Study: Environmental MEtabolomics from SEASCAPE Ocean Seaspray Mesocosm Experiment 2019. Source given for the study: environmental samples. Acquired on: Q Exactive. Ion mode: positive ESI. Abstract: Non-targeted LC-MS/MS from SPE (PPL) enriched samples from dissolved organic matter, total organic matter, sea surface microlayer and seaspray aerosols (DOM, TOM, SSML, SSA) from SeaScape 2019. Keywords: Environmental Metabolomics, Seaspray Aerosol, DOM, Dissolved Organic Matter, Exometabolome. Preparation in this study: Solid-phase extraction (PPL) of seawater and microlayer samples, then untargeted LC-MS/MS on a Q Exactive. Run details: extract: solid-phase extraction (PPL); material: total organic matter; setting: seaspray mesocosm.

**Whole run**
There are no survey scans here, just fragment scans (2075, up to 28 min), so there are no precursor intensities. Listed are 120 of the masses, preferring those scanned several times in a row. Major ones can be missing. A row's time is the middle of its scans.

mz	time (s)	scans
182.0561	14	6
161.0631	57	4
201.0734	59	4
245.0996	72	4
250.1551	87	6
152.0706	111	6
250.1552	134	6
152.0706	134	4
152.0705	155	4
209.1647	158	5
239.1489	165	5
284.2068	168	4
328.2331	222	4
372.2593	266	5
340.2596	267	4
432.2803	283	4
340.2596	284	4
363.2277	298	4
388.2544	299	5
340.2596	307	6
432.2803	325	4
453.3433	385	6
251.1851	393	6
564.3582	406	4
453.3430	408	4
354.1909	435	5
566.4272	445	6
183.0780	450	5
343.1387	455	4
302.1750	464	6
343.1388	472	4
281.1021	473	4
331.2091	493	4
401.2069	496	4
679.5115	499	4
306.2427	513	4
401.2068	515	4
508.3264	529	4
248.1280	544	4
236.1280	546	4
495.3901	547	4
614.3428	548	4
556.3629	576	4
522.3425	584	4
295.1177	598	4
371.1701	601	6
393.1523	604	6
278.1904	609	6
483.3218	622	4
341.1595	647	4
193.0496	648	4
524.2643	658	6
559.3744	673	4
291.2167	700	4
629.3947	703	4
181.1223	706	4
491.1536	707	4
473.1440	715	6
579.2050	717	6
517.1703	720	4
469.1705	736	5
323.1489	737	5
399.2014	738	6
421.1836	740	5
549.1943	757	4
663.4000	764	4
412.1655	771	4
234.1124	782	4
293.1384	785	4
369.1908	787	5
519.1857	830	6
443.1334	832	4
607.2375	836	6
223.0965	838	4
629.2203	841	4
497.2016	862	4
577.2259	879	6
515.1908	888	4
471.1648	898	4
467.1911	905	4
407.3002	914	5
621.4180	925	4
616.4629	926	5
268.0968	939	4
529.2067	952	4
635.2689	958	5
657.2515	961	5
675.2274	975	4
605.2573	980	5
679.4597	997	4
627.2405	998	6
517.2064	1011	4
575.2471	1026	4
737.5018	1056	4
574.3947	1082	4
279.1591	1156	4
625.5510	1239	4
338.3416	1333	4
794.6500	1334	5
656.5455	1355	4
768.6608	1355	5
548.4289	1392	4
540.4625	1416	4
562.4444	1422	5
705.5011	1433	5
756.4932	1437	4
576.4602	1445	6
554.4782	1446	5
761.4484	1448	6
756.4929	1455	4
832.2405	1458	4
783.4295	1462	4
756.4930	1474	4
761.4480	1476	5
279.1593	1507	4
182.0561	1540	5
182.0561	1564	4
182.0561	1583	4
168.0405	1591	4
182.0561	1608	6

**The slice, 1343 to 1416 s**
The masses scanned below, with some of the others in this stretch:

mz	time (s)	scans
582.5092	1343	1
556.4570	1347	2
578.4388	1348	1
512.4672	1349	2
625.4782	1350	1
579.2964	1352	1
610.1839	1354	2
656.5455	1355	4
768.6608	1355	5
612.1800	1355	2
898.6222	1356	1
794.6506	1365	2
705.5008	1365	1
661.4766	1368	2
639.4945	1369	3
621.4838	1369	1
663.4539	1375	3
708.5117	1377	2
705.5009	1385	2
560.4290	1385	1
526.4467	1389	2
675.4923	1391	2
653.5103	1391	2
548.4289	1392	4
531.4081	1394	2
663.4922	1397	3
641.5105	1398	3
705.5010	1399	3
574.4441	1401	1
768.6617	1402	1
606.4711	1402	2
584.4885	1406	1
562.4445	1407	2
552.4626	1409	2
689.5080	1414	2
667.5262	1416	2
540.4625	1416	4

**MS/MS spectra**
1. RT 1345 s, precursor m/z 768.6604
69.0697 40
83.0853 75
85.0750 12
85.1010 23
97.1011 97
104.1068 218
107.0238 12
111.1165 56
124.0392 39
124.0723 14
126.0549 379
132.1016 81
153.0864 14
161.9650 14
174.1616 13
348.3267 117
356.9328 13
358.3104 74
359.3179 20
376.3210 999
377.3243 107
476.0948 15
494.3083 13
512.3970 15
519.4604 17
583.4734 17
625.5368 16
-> Tentative composition C48H86N3O4+. (p = 0.57)

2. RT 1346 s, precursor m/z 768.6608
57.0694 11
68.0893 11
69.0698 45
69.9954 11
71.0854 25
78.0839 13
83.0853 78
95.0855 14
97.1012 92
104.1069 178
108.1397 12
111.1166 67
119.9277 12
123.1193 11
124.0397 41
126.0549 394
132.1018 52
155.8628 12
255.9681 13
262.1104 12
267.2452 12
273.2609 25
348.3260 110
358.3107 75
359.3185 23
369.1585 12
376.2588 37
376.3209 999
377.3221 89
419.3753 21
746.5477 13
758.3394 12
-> Assigned ions: 376.3209 C24H42NO2+, 348.3260 C23H42NO+, 126.0549 C6H8NO2+, 104.1069 C5H14NO+. Tentative composition C48H86N3O4+. (p = 0.57)

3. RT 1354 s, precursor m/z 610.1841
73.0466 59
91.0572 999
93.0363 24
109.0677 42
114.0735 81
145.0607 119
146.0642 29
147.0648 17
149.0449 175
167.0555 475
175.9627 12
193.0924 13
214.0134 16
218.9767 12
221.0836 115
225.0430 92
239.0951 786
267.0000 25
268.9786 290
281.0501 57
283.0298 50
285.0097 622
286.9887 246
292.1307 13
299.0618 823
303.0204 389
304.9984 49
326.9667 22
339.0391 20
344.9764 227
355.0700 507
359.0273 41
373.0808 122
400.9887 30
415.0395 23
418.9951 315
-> Likely siloxane background ion. (p = 0.95)

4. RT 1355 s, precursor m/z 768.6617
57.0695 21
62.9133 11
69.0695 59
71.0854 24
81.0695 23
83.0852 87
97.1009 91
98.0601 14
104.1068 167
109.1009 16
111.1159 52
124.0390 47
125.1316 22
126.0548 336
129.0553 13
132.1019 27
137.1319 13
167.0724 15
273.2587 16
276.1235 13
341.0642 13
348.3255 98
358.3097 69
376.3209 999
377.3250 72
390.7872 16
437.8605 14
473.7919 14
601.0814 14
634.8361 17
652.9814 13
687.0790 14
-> Tentative composition C48H86N3O4+. (p = 0.57)

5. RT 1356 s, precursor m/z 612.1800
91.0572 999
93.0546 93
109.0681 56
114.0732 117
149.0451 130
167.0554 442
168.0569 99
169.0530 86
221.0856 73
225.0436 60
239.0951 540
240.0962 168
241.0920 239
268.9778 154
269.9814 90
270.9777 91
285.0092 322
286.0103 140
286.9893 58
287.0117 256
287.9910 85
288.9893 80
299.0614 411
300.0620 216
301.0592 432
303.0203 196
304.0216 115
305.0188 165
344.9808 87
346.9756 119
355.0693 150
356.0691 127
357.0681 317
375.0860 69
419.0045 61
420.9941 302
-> Likely siloxane background ion. A better scan would help confirm this. (p = 0.93)

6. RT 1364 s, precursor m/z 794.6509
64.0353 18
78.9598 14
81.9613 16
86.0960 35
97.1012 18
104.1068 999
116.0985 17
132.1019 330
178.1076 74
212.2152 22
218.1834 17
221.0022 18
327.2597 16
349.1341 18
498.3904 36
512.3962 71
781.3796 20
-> Tentative composition C47H88NO8+. (p = 0.67)

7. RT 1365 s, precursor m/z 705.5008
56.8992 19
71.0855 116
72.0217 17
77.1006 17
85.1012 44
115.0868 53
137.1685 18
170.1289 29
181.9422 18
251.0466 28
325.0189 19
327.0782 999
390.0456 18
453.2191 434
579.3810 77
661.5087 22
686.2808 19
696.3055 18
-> Tentative composition C45H70O4P+. (p = 0.67). Likely class: Organic phosphoric acids and derivatives.
Possible structures for C45H69O4P [M+H]+ (probability):
- tris(2-nonylphenyl) phosphate, CCCCCCCCCc1ccccc1OP(=O)(Oc1ccccc1CCCCCCCCC)Oc1ccccc1CCCCCCCCC: 0.09
- tris[2-(7-methyloctyl)phenyl] phosphate, CC(C)CCCCCCc1ccccc1OP(=O)(Oc1ccccc1CCCCCCC(C)C)Oc1ccccc1CCCCCCC(C)C: 0.07
- tris(4-nonylphenyl) phosphate, CCCCCCCCCc1ccc(OP(=O)(Oc2ccc(CCCCCCCCC)cc2)Oc2ccc(CCCCCCCCC)cc2)cc1: 0.07
- CCCCCCC(C)(C)c1ccc(OP(=O)(Oc2ccc(C(C)(C)CCCCCC)cc2)Oc2ccc(C(C)(C)CCCCCC)cc2)cc1 (in silico): 0.04
- none of these: 0.73

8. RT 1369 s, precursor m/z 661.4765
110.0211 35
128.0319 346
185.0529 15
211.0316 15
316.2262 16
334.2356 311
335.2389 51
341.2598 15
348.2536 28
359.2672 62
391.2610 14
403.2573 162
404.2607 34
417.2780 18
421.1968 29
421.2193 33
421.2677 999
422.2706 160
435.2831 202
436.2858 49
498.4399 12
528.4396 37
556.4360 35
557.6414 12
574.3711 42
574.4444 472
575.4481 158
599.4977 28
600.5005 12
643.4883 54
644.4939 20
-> Fragment formulas: 574.4444 C33H61NNaO5+, 421.2677 C21H38N2NaO5+, 334.2356 C18H33NNaO3+, 128.0319 C3H7NNaO3+. C36H66N2NaO7+; most likely C36H66N2O7 as [M+Na]+. No structure assigned. (p = 0.94). Likely class: Carboxylic acids and derivatives.
Possible structures for C36H66N2O7 [M+Na]+ (probability):
- CC(C)CCCCCCCC=CCCC(=O)OC(CCCCCCCCCCC(C)C)CC(=O)NCC(=O)NC(CO)C(=O)O: 0.53
- CCCCCC=CCCCCCCCC(=O)OC(CCCCCCCC)CCCCCCC(=O)NCC(=O)NC(CO)C(=O)O: 0.13
- none of these: 0.34

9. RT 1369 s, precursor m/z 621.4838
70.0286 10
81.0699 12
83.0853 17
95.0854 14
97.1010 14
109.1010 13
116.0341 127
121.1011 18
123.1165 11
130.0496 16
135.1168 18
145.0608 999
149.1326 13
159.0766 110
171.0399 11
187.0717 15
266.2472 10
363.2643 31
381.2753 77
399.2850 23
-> The ion is C36H65N2O6+. Another ion of the same compound would help confirm this. (p = 0.96)

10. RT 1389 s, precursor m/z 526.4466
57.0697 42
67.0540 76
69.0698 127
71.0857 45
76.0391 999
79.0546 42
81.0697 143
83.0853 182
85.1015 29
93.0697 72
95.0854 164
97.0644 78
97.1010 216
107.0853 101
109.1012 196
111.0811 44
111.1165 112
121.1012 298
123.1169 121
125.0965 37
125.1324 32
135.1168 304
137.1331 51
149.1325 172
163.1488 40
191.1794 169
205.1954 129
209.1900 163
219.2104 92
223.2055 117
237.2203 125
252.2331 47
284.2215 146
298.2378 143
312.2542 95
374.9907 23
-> The ion is C31H60NO5+. (p = 1.00) Likely class: Carboxylic acids and derivatives.

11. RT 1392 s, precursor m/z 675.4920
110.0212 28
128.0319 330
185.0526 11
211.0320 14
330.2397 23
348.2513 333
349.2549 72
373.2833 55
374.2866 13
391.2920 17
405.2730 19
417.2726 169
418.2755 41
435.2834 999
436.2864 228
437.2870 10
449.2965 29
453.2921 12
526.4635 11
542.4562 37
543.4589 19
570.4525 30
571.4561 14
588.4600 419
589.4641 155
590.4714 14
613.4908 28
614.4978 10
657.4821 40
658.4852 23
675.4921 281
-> Fragment formulas: 588.4600 C34H63NNaO5+, 435.2834 C22H40N2NaO5+, 348.2513 C19H35NNaO3+, 128.0319 C3H7NNaO3+. Tentatively CC(C)CCCCCCCC=CCCC(=O)OC(CCCCCCCCCCCC(C)C)CC(=O)NCC(=O)NC(CO)C(=O)O or a related isomer (C37H68N2O7, [M+Na]+). (p = 0.52). Likely class: Carboxylic acids and derivatives.
Possible structures for C37H68N2O7 [M+Na]+ (probability):
- CC(C)CCCCCCCC=CCCC(=O)OC(CCCCCCCCCCCC(C)C)CC(=O)NCC(=O)NC(CO)C(=O)O: 0.41
- CCCCCC=CCCCCCCCC(=O)OC(CCCCCCCC)CCCCCCCC(=O)NCC(=O)NC(CO)C(=O)O: 0.10
- CCCCCC=CCCCCCCCC(=O)OC(CCCCCCC)CCCCCCCCC(=O)NCC(=O)NC(CO)C(=O)O (in silico): 0.04
- none of these: 0.45

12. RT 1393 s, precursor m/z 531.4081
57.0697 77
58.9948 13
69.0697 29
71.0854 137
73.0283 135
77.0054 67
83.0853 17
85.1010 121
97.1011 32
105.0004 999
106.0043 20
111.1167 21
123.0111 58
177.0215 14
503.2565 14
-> Fragments: 105.0004 C3H5O2S+, 73.0283 C3H5O2+, 71.0854 C5H11+. [M+H]+ of C30H58O5S; probably CCCCCCCCCCCCOC(=O)CCSCCC(=O)OCCCCCCC(O)CCCCC or a near isomer. (p = 0.86) Likely class: Carboxylic acids and derivatives.

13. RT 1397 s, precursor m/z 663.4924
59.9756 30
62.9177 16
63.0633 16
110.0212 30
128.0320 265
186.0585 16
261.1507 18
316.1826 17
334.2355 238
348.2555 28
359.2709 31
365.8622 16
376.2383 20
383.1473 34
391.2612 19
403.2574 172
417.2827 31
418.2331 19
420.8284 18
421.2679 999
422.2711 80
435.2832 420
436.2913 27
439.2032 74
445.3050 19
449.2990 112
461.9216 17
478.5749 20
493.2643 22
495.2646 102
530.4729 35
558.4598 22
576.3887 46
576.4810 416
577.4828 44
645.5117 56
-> C36H68N2NaO7+; most likely C36H68N2O7 as [M+Na]+. No structure assigned. (p = 0.93). Likely class: Carboxylic acids and derivatives.
Possible structures for C36H68N2O7 [M+Na]+ (probability):
- CC(C)CCCCCCCCCCCC(=O)OC(CCCCCCCCCCC(C)C)CC(=O)NCC(=O)NC(CO)C(=O)O: 0.24
- Topostin D (D640), CCCCCCCCCCCCCC(CC(=O)NCC(=O)NC(CO)C(=O)O)OC(=O)CCCCCCCCCCCC(C)C: 0.04
- NAGlySer 15:0/16:0, CCCCCCCCCCCCCCC(=O)OC(CCCCCCCC)CCCCCCC(=O)NCC(=O)NC(CO)C(=O)O: 0.03
- none of these: 0.69

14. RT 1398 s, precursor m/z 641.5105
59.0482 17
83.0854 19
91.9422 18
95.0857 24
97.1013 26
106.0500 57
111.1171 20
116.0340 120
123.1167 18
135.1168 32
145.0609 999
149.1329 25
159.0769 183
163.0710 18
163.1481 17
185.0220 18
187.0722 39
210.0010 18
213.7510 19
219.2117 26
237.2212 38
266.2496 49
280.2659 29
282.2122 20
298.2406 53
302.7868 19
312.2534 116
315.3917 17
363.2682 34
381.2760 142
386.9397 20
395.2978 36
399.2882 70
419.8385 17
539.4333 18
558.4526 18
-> Comes out with scan 13, and together they fit one molecule, C36H68N2O7, as [M+Na]+ there and [M+H]+ here. So this ion is probably C36H69N2O7+.
Possible structures for C36H68N2O7 [M+H]+ (probability):
- NAGlySer 15:0/16:0, CCCCCCCCCCCCCCC(=O)OC(CCCCCCCC)CCCCCCC(=O)NCC(=O)NC(CO)C(=O)O: 0.16
- CC(C)CCCCCCCCCCCC(=O)OC(CCCCCCCCCCC(C)C)CC(=O)NCC(=O)NC(CO)C(=O)O: 0.15
- Topostin D (D640), CCCCCCCCCCCCCC(CC(=O)NCC(=O)NC(CO)C(=O)O)OC(=O)CCCCCCCCCCCC(C)C: 0.09
- none of these: 0.60

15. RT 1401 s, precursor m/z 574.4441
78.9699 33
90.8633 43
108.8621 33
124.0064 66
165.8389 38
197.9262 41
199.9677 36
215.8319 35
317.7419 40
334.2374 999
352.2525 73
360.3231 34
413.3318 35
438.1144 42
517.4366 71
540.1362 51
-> Tentative composition C33H61NNaO5+. A better scan would help confirm this. (p = 0.80).
Possible structures for C33H61NO5 [M+Na]+ (probability):
- CC(C)CCCCCCCC=CCCC(=O)OC(CCCCCCCCCCC(C)C)CC(=O)NCC(=O)O: 0.29
- none of these: 0.71

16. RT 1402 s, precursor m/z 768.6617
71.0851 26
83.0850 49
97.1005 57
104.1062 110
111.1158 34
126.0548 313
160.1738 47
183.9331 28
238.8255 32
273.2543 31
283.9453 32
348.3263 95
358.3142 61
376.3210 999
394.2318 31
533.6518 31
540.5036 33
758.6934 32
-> Assigned ions: 376.3210 C24H42NO2+, 126.0548 C6H8NO2+, 104.1062 C5H14NO+. Tentative composition C48H86N3O4+. (p = 0.57)

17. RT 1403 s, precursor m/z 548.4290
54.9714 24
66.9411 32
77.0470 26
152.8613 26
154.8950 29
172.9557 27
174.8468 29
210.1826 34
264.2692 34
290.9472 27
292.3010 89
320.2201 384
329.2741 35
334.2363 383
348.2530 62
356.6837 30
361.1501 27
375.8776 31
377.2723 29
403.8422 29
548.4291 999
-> Tentative composition C31H59NNaO5+. A better scan would help confirm this.

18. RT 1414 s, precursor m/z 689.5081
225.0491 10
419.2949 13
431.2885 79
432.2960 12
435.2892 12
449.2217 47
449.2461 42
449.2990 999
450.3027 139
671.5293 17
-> C38H70N2NaO7+; most likely C38H70N2O7 as [M+Na]+. No structure assigned. (p = 0.96) Likely class: Carboxylic acids and derivatives.

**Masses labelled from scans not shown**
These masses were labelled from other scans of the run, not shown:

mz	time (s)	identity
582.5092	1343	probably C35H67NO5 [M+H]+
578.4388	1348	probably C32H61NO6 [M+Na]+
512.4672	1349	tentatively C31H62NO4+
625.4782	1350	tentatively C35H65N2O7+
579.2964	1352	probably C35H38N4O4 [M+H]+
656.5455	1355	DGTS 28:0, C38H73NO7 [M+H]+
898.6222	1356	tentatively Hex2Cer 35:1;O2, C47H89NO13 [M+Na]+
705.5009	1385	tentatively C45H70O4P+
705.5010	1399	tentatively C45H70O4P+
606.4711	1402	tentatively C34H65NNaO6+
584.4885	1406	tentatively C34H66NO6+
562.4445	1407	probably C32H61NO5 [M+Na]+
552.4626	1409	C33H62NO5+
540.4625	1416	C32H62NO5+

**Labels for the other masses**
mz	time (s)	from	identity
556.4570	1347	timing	probably [M+H]+ of the molecule that gives 578.4388 (C32H61NO6)
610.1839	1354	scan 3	probably a siloxane background ion
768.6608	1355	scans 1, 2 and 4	tentatively C48H86N3O4+
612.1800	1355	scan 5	probably a siloxane background ion
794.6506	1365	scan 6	tentatively C47H88NO8+
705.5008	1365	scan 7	tentatively C45H70O4P+
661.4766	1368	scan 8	probably C36H66N2O7 [M+Na]+
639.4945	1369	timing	probably [M+H]+ of the molecule that gives 661.4766 (C36H66N2O7)
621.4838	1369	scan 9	probably C36H65N2O6+
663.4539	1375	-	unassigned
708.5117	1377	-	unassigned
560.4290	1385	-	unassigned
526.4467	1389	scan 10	C31H60NO5+
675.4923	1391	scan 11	tentatively CC(C)CCCCCCCC=CCCC(=O)OC(CCCCCCCCCCCC(C)C)CC(=O)NCC(=O)NC(CO)C(=O)O or an isomer, C37H68N2O7 [M+Na]+
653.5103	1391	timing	probably [M+H]+ of the molecule that gives 675.4923 (C37H68N2O7)
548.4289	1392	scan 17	tentatively C31H59NNaO5+
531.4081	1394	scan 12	likely CCCCCCCCCCCCOC(=O)CCSCCC(=O)OCCCCCCC(O)CCCCC or an isomer, C30H58O5S [M+H]+, usually a lab contaminant
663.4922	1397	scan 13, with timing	probably [M+Na]+ of the molecule that gives 641.5105 (C36H68N2O7)
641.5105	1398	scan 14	probably C36H68N2O7 [M+H]+
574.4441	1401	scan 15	tentatively C33H61NNaO5+
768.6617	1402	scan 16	tentatively C48H86N3O4+
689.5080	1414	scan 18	probably C38H70N2O7 [M+Na]+
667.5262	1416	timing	probably [M+H]+ of the molecule that gives 689.5080 (C38H70N2O7)

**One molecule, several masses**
- At 1348 s, 2 masses probably come from one molecule, C32H61NO6: 578.4388 [M+Na]+ and 556.4570 [M+H]+.
- At 1368 s, 2 masses probably come from one molecule, C36H66N2O7: 661.4766 [M+Na]+ and 639.4945 [M+H]+.
- At 1391 s, 2 masses probably come from one molecule, tentatively CC(C)CCCCCCCC=CCCC(=O)OC(CCCCCCCCCCCC(C)C)CC(=O)NCC(=O)NC(CO)C(=O)O or an isomer (C37H68N2O7): 675.4923 [M+Na]+ and 653.5103 [M+H]+.
- At 1398 s, 2 masses probably come from one molecule, C36H68N2O7: 641.5105 [M+H]+ and 663.4922 [M+Na]+.
- At 1414 s, 2 masses probably come from one molecule, C38H70N2O7: 689.5080 [M+Na]+ and 667.5262 [M+H]+.